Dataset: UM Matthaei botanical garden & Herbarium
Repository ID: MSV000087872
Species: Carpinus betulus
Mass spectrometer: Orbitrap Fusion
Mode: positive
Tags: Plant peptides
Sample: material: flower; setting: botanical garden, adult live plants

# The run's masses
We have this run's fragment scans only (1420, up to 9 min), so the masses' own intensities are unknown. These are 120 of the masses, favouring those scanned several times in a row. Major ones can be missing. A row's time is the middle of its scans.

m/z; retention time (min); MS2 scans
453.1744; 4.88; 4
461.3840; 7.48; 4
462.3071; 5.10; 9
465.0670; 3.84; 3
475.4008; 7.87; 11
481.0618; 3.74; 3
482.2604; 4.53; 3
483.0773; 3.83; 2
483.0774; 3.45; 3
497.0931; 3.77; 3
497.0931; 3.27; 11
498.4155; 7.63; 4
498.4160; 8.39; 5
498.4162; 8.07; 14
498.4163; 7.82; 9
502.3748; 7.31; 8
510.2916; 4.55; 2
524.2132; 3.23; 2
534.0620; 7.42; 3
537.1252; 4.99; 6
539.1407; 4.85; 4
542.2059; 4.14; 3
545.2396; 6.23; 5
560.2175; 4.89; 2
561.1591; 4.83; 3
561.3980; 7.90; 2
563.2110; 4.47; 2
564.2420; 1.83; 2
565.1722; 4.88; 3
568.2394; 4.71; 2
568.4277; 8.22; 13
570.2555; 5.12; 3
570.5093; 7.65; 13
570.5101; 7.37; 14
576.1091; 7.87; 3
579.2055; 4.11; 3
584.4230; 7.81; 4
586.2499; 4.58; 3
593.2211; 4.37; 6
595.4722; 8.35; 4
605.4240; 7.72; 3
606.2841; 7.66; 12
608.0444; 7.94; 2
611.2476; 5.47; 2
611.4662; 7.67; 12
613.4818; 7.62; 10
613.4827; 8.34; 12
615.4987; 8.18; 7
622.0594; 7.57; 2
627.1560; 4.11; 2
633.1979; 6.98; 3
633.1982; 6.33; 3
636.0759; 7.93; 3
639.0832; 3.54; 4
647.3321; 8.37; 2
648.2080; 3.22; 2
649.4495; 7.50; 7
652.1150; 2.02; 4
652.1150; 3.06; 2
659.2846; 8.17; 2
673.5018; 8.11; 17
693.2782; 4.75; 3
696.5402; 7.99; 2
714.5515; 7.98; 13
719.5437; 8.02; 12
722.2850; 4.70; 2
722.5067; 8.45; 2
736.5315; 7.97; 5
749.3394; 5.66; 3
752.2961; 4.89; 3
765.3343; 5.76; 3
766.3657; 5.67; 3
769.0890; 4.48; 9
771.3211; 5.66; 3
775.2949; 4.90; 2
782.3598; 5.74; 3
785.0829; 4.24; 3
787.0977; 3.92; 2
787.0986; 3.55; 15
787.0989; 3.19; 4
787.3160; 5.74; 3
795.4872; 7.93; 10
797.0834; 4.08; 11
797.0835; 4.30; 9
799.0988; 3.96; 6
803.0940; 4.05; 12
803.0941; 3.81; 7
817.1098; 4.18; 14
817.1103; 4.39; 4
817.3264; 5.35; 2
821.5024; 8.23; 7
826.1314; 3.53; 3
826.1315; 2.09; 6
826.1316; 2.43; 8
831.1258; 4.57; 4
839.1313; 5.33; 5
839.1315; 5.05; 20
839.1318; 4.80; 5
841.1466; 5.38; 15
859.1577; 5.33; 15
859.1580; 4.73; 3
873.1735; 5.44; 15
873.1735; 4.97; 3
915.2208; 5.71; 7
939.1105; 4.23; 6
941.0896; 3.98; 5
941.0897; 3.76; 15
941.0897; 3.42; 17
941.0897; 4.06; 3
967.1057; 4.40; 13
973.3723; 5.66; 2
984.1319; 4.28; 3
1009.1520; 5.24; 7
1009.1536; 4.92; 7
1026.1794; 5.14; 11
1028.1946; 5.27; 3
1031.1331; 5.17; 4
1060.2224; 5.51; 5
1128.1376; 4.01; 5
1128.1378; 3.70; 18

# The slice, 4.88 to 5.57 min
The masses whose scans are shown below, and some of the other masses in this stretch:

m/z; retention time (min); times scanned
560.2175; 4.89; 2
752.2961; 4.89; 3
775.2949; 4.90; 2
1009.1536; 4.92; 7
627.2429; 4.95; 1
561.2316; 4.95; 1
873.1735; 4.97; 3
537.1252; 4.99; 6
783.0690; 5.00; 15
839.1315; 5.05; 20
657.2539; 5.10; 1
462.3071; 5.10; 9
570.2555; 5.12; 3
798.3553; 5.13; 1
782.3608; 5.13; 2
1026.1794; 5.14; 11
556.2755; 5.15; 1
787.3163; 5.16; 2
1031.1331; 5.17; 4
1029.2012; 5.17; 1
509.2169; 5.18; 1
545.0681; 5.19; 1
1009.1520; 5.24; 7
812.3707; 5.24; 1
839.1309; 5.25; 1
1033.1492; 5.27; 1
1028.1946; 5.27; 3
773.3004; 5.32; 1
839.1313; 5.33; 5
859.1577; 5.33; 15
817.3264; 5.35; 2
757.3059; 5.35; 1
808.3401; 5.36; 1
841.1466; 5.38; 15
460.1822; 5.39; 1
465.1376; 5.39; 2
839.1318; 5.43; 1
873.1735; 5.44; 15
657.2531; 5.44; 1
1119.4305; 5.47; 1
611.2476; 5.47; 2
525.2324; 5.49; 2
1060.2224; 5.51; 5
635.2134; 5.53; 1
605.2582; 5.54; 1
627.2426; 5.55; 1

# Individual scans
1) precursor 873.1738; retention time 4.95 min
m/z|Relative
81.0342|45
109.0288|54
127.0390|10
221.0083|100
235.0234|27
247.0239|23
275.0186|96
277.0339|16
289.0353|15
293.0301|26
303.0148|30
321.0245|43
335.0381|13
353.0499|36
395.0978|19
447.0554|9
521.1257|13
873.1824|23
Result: By mass alone: 127.0390 C6H7O3+, 109.0288 C6H5O2+, 81.0342 C5H5O+. Formula: undetermined. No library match.

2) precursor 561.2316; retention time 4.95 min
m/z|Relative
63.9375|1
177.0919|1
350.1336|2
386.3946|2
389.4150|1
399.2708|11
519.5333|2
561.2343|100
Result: Ion formula probably C29H37O11+. A better scan would help confirm this.

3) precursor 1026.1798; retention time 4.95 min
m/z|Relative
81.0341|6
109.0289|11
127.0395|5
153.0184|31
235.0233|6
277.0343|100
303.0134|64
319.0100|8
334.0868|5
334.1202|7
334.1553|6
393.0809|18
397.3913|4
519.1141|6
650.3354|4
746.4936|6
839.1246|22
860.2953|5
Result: Ion formula probably C45H40NO27+. Confidence 0.51.
Annotated peaks: 81.0341: C5H5O+ | 109.0289: C6H5O2+ | 127.0395: C6H7O3+ | 153.0184: C7H5O4+ | 235.0233: C11H7O6+ | 277.0343: C13H9O7+ | 334.0868: C23H12NO2+ | 393.0809: C18H17O10+ | 519.1141: C24H23O13+

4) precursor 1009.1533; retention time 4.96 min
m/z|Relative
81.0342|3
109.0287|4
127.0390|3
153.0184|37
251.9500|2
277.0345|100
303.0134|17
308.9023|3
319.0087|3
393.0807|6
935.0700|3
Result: Ion formula probably C45H37O27+. This ion alone may not settle the call. Confidence 0.78.
Annotated peaks: 109.0287: C6H5O2+ | 153.0184: C7H5O4+ | 277.0345: C13H9O7+ | 393.0807: C18H17O10+

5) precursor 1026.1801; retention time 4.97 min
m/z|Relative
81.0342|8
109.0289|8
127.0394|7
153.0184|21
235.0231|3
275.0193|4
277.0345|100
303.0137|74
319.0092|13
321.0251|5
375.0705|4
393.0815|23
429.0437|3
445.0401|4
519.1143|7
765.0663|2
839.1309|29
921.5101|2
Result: Ion formula probably C45H40NO27+. Confidence 0.81. Class: Tannins.
Annotated peaks: 81.0342: C5H5O+ | 109.0289: C6H5O2+ | 127.0394: C6H7O3+ | 153.0184: C7H5O4+ | 277.0345: C13H9O7+ | 321.0251: C14H9O9+ | 375.0705: C18H15O9+ | 393.0815: C18H17O10+ | 445.0401: C20H13O12+ | 519.1143: C24H23O13+ | 839.1309: C38H31O22+

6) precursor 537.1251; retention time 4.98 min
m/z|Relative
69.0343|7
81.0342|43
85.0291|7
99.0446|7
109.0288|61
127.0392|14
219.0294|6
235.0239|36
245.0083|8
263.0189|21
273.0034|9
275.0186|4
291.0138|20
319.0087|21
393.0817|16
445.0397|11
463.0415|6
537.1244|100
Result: Ion formula probably C24H25O14+. Confidence 0.81.
Annotated peaks: 69.0343: C4H5O+ | 81.0342: C5H5O+ | 85.0291: C4H5O2+ | 99.0446: C5H7O2+ | 109.0288: C6H5O2+ | 127.0392: C6H7O3+ | 219.0294: C11H7O5+ | 235.0239: C11H7O6+ | 263.0189: C12H7O7+ | 275.0186: C13H7O7+ | 291.0138: C13H7O8+ | 393.0817: C18H17O10+ | 537.1244: C24H25O14+ (precursor)

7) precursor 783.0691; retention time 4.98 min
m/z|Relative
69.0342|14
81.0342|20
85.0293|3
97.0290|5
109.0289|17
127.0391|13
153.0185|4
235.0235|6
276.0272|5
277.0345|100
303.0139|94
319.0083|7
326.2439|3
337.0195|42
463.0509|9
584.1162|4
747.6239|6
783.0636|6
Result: Likely formula C34H22O22 ([M+H]+, ion C34H23O22+). Confidence 0.72. Class: Tannins.
Annotated peaks: 69.0342: C4H5O+ | 81.0342: C5H5O+ | 97.0290: C5H5O2+ | 109.0289: C6H5O2+ | 127.0391: C6H7O3+ | 153.0185: C7H5O4+ | 235.0235: C11H7O6+ | 277.0345: C13H9O7+ | 337.0195: C14H9O10+ | 463.0509: C20H15O13+ | 783.0636: C34H23O22+ (precursor)

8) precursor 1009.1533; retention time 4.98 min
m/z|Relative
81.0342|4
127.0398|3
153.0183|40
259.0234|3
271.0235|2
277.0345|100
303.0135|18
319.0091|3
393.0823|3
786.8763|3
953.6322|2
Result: Ion formula probably C45H37O27+. This ion alone may not settle the call. Confidence 0.79.
Annotated peaks: 153.0183: C7H5O4+ | 277.0345: C13H9O7+

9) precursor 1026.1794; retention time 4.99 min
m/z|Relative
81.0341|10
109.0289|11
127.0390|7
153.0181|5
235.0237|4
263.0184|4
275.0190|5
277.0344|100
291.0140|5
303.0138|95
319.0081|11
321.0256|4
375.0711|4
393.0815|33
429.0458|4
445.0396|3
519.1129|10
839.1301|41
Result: Ion formula probably C45H40NO27+. Confidence 0.81. Class: Tannins.
Annotated peaks: 81.0341: C5H5O+ | 109.0289: C6H5O2+ | 127.0390: C6H7O3+ | 153.0181: C7H5O4+ | 263.0184: C12H7O7+ | 275.0190: C13H7O7+ | 277.0344: C13H9O7+ | 291.0140: C13H7O8+ | 375.0711: C18H15O9+ | 393.0815: C18H17O10+ | 429.0458: C20H13O11+ | 519.1129: C24H23O13+ | 839.1301: C38H31O22+

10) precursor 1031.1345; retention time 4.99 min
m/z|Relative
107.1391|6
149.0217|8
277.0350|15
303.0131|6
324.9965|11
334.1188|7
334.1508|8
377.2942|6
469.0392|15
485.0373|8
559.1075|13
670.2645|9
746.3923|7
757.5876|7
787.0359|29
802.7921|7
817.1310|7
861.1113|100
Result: Ion formula probably C45H36NaO27+. This ion alone may not settle the call. Confidence 0.80.
Annotated peaks: 149.0217: C6H6NaO3+ | 277.0350: C13H9O7+ | 787.0359: C34H20NaO21+

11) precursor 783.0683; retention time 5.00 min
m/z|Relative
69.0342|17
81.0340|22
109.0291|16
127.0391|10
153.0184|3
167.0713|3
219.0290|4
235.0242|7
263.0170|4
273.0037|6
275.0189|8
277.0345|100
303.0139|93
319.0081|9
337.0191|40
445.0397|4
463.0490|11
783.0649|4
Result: Likely formula C34H22O22 ([M+H]+, ion C34H23O22+). Confidence 0.72. Class: Tannins.
Annotated peaks: 69.0342: C4H5O+ | 81.0340: C5H5O+ | 109.0291: C6H5O2+ | 127.0391: C6H7O3+ | 219.0290: C11H7O5+ | 235.0242: C11H7O6+ | 275.0189: C13H7O7+ | 277.0345: C13H9O7+ | 337.0191: C14H9O10+ | 463.0490: C20H15O13+ | 783.0649: C34H23O22+ (precursor)

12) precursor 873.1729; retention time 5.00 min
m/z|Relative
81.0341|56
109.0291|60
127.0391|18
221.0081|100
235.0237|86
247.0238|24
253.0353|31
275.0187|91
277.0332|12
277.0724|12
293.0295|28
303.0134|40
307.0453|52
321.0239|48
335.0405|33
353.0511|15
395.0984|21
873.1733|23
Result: By mass alone: 127.0391 C6H7O3+, 109.0291 C6H5O2+, 81.0341 C5H5O+. Formula: undetermined. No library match.

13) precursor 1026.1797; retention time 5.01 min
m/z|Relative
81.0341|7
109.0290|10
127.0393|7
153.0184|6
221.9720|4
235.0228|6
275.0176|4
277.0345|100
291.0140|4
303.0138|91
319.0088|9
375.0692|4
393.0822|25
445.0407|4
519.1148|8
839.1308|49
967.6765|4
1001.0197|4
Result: Ion formula probably C45H40NO27+. Confidence 0.81. Class: Tannins.
Annotated peaks: 81.0341: C5H5O+ | 109.0290: C6H5O2+ | 127.0393: C6H7O3+ | 153.0184: C7H5O4+ | 235.0228: C11H7O6+ | 275.0176: C13H7O7+ | 277.0345: C13H9O7+ | 393.0822: C18H17O10+ | 839.1308: C38H31O22+

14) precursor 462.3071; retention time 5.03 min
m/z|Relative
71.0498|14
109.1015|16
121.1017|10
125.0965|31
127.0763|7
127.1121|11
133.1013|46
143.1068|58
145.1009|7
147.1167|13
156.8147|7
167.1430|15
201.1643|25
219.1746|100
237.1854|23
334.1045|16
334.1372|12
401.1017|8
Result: Likely formula C23H40O8 ([M+NH4]+, ion C23H44NO8+). Confidence 0.78.
Annotated peaks: 71.0498: C4H7O+ | 109.1015: C8H13+ | 121.1017: C9H13+ | 125.0965: C8H13O+ | 127.0763: C7H11O2+ | 127.1121: C8H15O+ | 133.1013: C10H13+ | 143.1068: C8H15O2+ | 145.1009: C11H13+ | 147.1167: C11H15+ | 167.1430: C11H19O+ | 201.1643: C15H21+ | 219.1746: C15H23O+ | 237.1854: C15H25O2+

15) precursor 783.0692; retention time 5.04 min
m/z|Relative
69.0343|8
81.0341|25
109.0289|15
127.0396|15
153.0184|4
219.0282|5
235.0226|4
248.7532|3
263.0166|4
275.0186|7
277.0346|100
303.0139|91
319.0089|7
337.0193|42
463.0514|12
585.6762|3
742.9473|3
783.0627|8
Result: Likely formula C34H22O22 ([M+H]+, ion C34H23O22+). Confidence 0.72. Class: Tannins.
Annotated peaks: 69.0343: C4H5O+ | 81.0341: C5H5O+ | 109.0289: C6H5O2+ | 127.0396: C6H7O3+ | 153.0184: C7H5O4+ | 219.0282: C11H7O5+ | 275.0186: C13H7O7+ | 277.0346: C13H9O7+ | 337.0193: C14H9O10+ | 463.0514: C20H15O13+ | 783.0627: C34H23O22+ (precursor)

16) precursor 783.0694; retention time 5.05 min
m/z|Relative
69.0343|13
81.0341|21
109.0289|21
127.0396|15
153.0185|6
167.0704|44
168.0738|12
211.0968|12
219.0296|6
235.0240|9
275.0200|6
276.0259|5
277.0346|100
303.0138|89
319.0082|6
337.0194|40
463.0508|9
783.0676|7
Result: Likely formula C34H22O22 ([M+H]+, ion C34H23O22+). Confidence 0.70. Class: Tannins.
Annotated peaks: 69.0343: C4H5O+ | 81.0341: C5H5O+ | 109.0289: C6H5O2+ | 127.0396: C6H7O3+ | 153.0185: C7H5O4+ | 219.0296: C11H7O5+ | 235.0240: C11H7O6+ | 275.0200: C13H7O7+ | 277.0346: C13H9O7+ | 337.0194: C14H9O10+ | 463.0508: C20H15O13+ | 783.0676: C34H23O22+ (precursor)

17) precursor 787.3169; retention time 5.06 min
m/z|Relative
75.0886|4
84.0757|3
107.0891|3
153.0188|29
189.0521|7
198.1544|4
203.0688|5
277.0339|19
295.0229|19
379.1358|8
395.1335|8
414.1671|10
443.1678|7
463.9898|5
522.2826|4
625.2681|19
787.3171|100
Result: Ion formula probably C38H52NaO16+. A better scan would help confirm this. Confidence 0.61.
Annotated peaks: 153.0188: C7H5O4+ | 189.0521: C9H10NaO3+ | 203.0688: C10H12NaO3+ | 277.0339: C13H9O7+ | 379.1358: C17H24NaO8+ | 443.1678: C22H28NaO8+ | 787.3171: C38H52NaO16+ (precursor)

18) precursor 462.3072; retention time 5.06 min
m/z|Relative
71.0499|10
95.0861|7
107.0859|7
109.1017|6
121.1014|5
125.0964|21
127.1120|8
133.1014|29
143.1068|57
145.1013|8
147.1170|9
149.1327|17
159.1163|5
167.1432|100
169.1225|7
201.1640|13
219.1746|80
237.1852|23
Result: Likely formula C23H40O8 ([M+NH4]+, ion C23H44NO8+). Confidence 0.81.
Annotated peaks: 71.0499: C4H7O+ | 95.0861: C7H11+ | 107.0859: C8H11+ | 109.1017: C8H13+ | 121.1014: C9H13+ | 125.0964: C8H13O+ | 127.1120: C8H15O+ | 133.1014: C10H13+ | 143.1068: C8H15O2+ | 145.1013: C11H13+ | 147.1170: C11H15+ | 149.1327: C11H17+ | 159.1163: C12H15+ | 167.1432: C11H19O+ | 169.1225: C10H17O2+ | 201.1640: C15H21+ | 219.1746: C15H23O+ | 237.1852: C15H25O2+

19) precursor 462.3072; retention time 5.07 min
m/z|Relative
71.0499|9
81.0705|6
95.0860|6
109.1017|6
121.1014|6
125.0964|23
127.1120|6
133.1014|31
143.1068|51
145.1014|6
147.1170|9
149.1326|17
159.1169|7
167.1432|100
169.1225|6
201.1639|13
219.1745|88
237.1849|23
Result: Likely formula C23H40O8 ([M+NH4]+, ion C23H44NO8+). Confidence 0.81.
Annotated peaks: 71.0499: C4H7O+ | 81.0705: C6H9+ | 95.0860: C7H11+ | 109.1017: C8H13+ | 121.1014: C9H13+ | 125.0964: C8H13O+ | 127.1120: C8H15O+ | 133.1014: C10H13+ | 143.1068: C8H15O2+ | 145.1014: C11H13+ | 147.1170: C11H15+ | 149.1326: C11H17+ | 159.1169: C12H15+ | 167.1432: C11H19O+ | 169.1225: C10H17O2+ | 201.1639: C15H21+ | 219.1745: C15H23O+ | 237.1849: C15H25O2+

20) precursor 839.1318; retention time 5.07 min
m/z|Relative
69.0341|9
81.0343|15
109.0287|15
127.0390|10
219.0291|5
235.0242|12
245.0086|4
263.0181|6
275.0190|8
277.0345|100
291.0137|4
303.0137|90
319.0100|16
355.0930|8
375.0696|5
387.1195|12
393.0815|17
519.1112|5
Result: Likely formula C38H30O22 ([M+H]+, ion C38H31O22+). Confidence 0.76. Class: Tannins.
Annotated peaks: 69.0341: C4H5O+ | 81.0343: C5H5O+ | 109.0287: C6H5O2+ | 127.0390: C6H7O3+ | 219.0291: C11H7O5+ | 235.0242: C11H7O6+ | 263.0181: C12H7O7+ | 275.0190: C13H7O7+ | 277.0345: C13H9O7+ | 291.0137: C13H7O8+ | 375.0696: C18H15O9+ | 393.0815: C18H17O10+ | 519.1112: C24H23O13+

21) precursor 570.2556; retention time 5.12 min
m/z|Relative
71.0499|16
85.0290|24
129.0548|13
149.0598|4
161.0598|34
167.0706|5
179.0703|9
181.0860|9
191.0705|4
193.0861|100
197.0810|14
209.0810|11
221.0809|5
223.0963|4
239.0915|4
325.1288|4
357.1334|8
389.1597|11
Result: Likely formula C27H36O12 ([M+NH4]+, ion C27H40NO12+). Confidence 1.00.
Annotated peaks: 71.0499: C4H7O+ | 85.0290: C4H5O2+ | 129.0548: C6H9O3+ | 161.0598: C10H9O2+ | 167.0706: C9H11O3+ | 179.0703: C10H11O3+ | 181.0860: C10H13O3+ | 191.0705: C11H11O3+ | 193.0861: C11H13O3+ | 197.0810: C10H13O4+ | 209.0810: C11H13O4+ | 221.0809: C12H13O4+ | 325.1288: C16H21O7+ | 389.1597: C21H25O7+

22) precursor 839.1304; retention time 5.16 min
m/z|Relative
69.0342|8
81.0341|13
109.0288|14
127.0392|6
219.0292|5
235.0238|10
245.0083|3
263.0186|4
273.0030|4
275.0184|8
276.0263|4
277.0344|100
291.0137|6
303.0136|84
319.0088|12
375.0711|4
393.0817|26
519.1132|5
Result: The ion is C38H31O22+. Confidence 0.98. Class: Tannins.
Annotated peaks: 69.0342: C4H5O+ | 81.0341: C5H5O+ | 109.0288: C6H5O2+ | 127.0392: C6H7O3+ | 219.0292: C11H7O5+ | 235.0238: C11H7O6+ | 263.0186: C12H7O7+ | 275.0184: C13H7O7+ | 277.0344: C13H9O7+ | 291.0137: C13H7O8+ | 375.0711: C18H15O9+ | 393.0817: C18H17O10+ | 519.1132: C24H23O13+

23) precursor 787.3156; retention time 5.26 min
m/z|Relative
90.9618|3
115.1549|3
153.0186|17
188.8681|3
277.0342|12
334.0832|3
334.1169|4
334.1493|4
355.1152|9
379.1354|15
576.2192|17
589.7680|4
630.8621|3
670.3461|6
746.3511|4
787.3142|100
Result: Ion formula probably C38H52NaO16+. Confidence 0.77.
Annotated peaks: 153.0186: C7H5O4+ | 277.0342: C13H9O7+ | 334.1169: C19H19NaO4+• | 355.1152: C18H20NaO6+ | 379.1354: C17H24NaO8+ | 787.3142: C38H52NaO16+ (precursor)

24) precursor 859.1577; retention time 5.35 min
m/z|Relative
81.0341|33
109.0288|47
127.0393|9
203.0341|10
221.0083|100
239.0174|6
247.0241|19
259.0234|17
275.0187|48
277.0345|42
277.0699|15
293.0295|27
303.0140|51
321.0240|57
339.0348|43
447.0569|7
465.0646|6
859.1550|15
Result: Ion formula probably C38H35O23+. Confidence 0.59.
Annotated peaks: 81.0341: C5H5O+ | 109.0288: C6H5O2+ | 127.0393: C6H7O3+ | 203.0341: C11H7O4+ | 247.0241: C12H7O6+ | 259.0234: C13H7O6+ | 275.0187: C13H7O7+ | 277.0345: C13H9O7+ | 277.0699: C14H13O6+ | 293.0295: C13H9O8+ | 321.0240: C14H9O9+ | 339.0348: C14H11O10+ | 447.0569: C20H15O12+ | 465.0646: C20H17O13+ | 859.1550: C38H35O23+ (precursor)

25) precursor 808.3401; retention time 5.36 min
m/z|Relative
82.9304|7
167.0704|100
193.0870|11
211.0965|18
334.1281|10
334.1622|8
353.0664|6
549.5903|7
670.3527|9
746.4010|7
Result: Likely formula C39H50O17 ([M+NH4]+, ion C39H54NO17+). Confidence 0.93. Class: Lignan glycosides.
Annotated peaks: 167.0704: C9H11O3+ | 193.0870: C11H13O3+ | 211.0965: C11H15O4+ | 334.1281: C17H20NO6+ | 353.0664: C19H13O7+

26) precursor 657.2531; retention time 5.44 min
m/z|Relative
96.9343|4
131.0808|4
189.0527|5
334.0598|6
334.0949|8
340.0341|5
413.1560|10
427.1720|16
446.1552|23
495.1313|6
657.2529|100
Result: Ion formula probably C32H42NaO13+. A better scan would help confirm this. Confidence 0.78.
Annotated peaks: 189.0527: C9H10NaO3+ | 413.1560: C21H26NaO7+ | 427.1720: C22H28NaO7+ | 446.1552: C21H27NaO9+• | 657.2529: C32H42NaO13+ (precursor)

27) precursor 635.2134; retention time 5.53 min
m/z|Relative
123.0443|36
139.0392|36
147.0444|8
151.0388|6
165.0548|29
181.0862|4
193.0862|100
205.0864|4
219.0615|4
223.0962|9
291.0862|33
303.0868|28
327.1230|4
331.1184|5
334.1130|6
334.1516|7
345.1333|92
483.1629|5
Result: Likely formula C34H34O12 ([M+H]+, ion C34H35O12+). Confidence 0.99.
Annotated peaks: 123.0443: C7H7O2+ | 139.0392: C7H7O3+ | 147.0444: C9H7O2+ | 151.0388: C8H7O3+ | 165.0548: C9H9O3+ | 181.0862: C10H13O3+ | 193.0862: C11H13O3+ | 223.0962: C12H15O4+ | 291.0862: C15H15O6+ | 303.0868: C16H15O6+ | 327.1230: C19H19O5+ | 331.1184: C18H19O6+ | 345.1333: C19H21O6+ | 483.1629: C26H27O9+

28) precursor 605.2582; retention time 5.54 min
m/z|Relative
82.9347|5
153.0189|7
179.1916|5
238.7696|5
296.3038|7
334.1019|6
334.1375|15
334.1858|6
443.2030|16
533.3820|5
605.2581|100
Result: Ion formula probably C29H42NaO12+. A better scan would help confirm this. Confidence 0.81.
Annotated peaks: 153.0189: C7H5O4+ | 334.1019: C15H19NaO7+• | 334.1375: C16H23NaO6+• | 443.2030: C23H32NaO7+ | 605.2581: C29H42NaO12+ (precursor)

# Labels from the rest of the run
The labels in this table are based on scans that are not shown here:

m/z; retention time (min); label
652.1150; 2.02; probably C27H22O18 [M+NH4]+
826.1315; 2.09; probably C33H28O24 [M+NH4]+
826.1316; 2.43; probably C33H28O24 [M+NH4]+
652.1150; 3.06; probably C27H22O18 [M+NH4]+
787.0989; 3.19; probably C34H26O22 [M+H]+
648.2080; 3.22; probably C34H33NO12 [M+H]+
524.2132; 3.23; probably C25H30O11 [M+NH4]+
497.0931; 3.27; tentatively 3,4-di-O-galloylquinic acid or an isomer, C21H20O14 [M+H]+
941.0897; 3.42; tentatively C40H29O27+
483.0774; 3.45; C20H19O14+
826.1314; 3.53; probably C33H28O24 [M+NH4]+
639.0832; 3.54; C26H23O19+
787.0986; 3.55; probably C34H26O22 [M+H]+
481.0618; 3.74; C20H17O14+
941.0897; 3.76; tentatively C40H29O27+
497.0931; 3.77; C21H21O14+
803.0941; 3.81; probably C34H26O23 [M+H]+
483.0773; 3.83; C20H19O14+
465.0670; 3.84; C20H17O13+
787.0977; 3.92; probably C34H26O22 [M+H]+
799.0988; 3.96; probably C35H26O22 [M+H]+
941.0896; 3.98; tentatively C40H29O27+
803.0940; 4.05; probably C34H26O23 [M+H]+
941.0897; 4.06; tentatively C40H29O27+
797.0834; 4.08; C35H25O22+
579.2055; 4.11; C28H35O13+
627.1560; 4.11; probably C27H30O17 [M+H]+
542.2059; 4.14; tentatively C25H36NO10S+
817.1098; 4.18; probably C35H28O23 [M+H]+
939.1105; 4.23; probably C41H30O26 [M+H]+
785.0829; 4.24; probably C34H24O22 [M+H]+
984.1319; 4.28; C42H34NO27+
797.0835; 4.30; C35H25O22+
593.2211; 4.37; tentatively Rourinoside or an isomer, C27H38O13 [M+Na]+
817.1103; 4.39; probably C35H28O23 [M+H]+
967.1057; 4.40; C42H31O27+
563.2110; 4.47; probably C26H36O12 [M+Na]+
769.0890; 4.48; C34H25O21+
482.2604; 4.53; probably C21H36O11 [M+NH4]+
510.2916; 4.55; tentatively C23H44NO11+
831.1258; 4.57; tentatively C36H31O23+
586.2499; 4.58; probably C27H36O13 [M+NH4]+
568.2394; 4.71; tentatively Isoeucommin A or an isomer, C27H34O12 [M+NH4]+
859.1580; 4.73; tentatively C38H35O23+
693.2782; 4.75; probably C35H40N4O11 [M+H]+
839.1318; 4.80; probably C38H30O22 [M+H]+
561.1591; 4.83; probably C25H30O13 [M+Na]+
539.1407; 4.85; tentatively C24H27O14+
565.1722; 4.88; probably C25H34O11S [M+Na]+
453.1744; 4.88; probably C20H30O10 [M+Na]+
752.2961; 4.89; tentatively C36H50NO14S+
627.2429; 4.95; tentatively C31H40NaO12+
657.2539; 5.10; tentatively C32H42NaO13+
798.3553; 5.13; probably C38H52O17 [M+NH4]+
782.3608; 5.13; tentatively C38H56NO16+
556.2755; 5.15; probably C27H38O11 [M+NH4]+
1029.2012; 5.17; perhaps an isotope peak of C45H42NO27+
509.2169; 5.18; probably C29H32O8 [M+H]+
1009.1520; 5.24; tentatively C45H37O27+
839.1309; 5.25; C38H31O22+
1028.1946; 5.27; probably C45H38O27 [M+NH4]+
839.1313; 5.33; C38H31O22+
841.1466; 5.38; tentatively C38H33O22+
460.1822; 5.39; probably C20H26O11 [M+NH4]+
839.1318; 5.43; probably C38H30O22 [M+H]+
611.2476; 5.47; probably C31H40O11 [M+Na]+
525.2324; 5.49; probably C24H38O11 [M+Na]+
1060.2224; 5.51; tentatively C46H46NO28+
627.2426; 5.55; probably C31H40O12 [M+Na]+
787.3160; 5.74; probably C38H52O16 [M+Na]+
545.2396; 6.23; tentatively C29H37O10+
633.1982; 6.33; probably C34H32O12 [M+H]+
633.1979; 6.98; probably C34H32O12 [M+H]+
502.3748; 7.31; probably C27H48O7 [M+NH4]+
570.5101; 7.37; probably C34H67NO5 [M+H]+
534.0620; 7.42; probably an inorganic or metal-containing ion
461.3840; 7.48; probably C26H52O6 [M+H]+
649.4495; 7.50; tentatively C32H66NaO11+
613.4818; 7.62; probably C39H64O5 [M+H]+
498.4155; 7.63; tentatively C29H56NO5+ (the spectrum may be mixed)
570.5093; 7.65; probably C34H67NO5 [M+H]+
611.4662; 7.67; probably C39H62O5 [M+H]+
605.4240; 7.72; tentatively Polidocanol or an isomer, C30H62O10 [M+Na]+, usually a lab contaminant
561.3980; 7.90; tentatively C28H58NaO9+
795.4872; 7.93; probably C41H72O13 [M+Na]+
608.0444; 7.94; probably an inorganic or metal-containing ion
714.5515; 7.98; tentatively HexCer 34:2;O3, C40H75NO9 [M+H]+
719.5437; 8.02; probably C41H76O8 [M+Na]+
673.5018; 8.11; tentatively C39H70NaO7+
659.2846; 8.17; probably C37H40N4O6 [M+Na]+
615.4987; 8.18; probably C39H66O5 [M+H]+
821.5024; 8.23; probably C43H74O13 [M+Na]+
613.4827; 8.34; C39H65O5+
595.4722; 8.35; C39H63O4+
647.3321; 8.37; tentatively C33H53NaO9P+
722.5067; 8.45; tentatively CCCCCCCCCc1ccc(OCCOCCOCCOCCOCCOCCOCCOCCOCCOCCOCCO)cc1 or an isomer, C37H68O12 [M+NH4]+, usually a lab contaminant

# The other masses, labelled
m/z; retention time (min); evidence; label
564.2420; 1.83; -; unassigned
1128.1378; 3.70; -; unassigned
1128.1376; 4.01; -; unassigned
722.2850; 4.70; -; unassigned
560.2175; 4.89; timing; probably [M+NH4]+ of the molecule that gives 565.1722 (C25H34O11S)
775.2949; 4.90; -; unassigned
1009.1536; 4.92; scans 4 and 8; tentatively C45H37O27+
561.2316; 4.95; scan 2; tentatively C29H37O11+
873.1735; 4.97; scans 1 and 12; unassigned
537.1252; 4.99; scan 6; tentatively C24H25O14+
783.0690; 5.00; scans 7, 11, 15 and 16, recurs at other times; probably C34H22O22 [M+H]+ (perhaps background, or a peak's tail)
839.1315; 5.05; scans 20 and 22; probably C38H30O22 [M+H]+
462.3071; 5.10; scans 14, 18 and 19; probably C23H40O8 [M+NH4]+
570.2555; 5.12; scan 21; probably C27H36O12 [M+NH4]+
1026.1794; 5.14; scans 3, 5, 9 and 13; tentatively C45H40NO27+
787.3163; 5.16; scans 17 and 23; tentatively C38H52NaO16+
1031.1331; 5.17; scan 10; tentatively C45H36NaO27+
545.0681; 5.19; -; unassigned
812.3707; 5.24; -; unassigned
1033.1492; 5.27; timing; probably [M+Na]+ of the molecule that gives 1028.1946 (C45H38O27)
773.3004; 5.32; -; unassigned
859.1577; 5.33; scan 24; tentatively C38H35O23+
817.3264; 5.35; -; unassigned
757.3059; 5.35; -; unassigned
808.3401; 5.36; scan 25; probably C39H50O17 [M+NH4]+
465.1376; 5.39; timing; probably [M+Na]+ of the molecule that gives 460.1822 (C20H26O11)
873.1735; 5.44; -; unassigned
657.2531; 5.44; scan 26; tentatively C32H42NaO13+
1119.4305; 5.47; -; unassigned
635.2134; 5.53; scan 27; probably C34H34O12 [M+H]+
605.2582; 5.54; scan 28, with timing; tentatively C29H42NaO12+, though it may just be [M+H]+ of the molecule that gives 627.2426 (C31H40O12)
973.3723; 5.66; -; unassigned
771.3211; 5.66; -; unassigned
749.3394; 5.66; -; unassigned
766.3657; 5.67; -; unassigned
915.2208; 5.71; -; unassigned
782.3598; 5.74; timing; probably [M+NH4]+ of the molecule that gives 787.3160 (C38H52O16)
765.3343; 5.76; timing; probably [M+H]+ of the molecule that gives 787.3160 (C38H52O16)
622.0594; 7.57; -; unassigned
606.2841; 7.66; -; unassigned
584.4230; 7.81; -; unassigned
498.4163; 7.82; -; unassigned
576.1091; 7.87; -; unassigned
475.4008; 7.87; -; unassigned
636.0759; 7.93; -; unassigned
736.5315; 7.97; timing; probably [M+Na]+ of the molecule that gives 714.5515 (tentatively HexCer 34:2;O3)
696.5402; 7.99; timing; probably [M+H-H2O]+ of the molecule that gives 714.5515 (tentatively HexCer 34:2;O3)
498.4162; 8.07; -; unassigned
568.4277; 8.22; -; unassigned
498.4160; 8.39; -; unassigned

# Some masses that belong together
- At 4.88 min, 2 masses probably come from one molecule, C25H34O11S: 565.1722 [M+Na]+ and 560.2175 [M+NH4]+.
- At 5.27 min, 2 masses probably come from one molecule, C45H38O27: 1028.1946 [M+NH4]+ and 1033.1492 [M+Na]+.
- At 5.39 min, 2 masses probably come from one molecule, C20H26O11: 460.1822 [M+NH4]+ and 465.1376 [M+Na]+.
- At 5.74 min, 3 masses probably come from one molecule, C38H52O16: 787.3160 [M+Na]+, 765.3343 [M+H]+ and 782.3598 [M+NH4]+.
- At 7.98 min, 3 masses probably come from one molecule, tentatively HexCer 34:2;O3 (C40H75NO9): 714.5515 [M+H]+, 736.5315 [M+Na]+ and 696.5402 [M+H-H2O]+.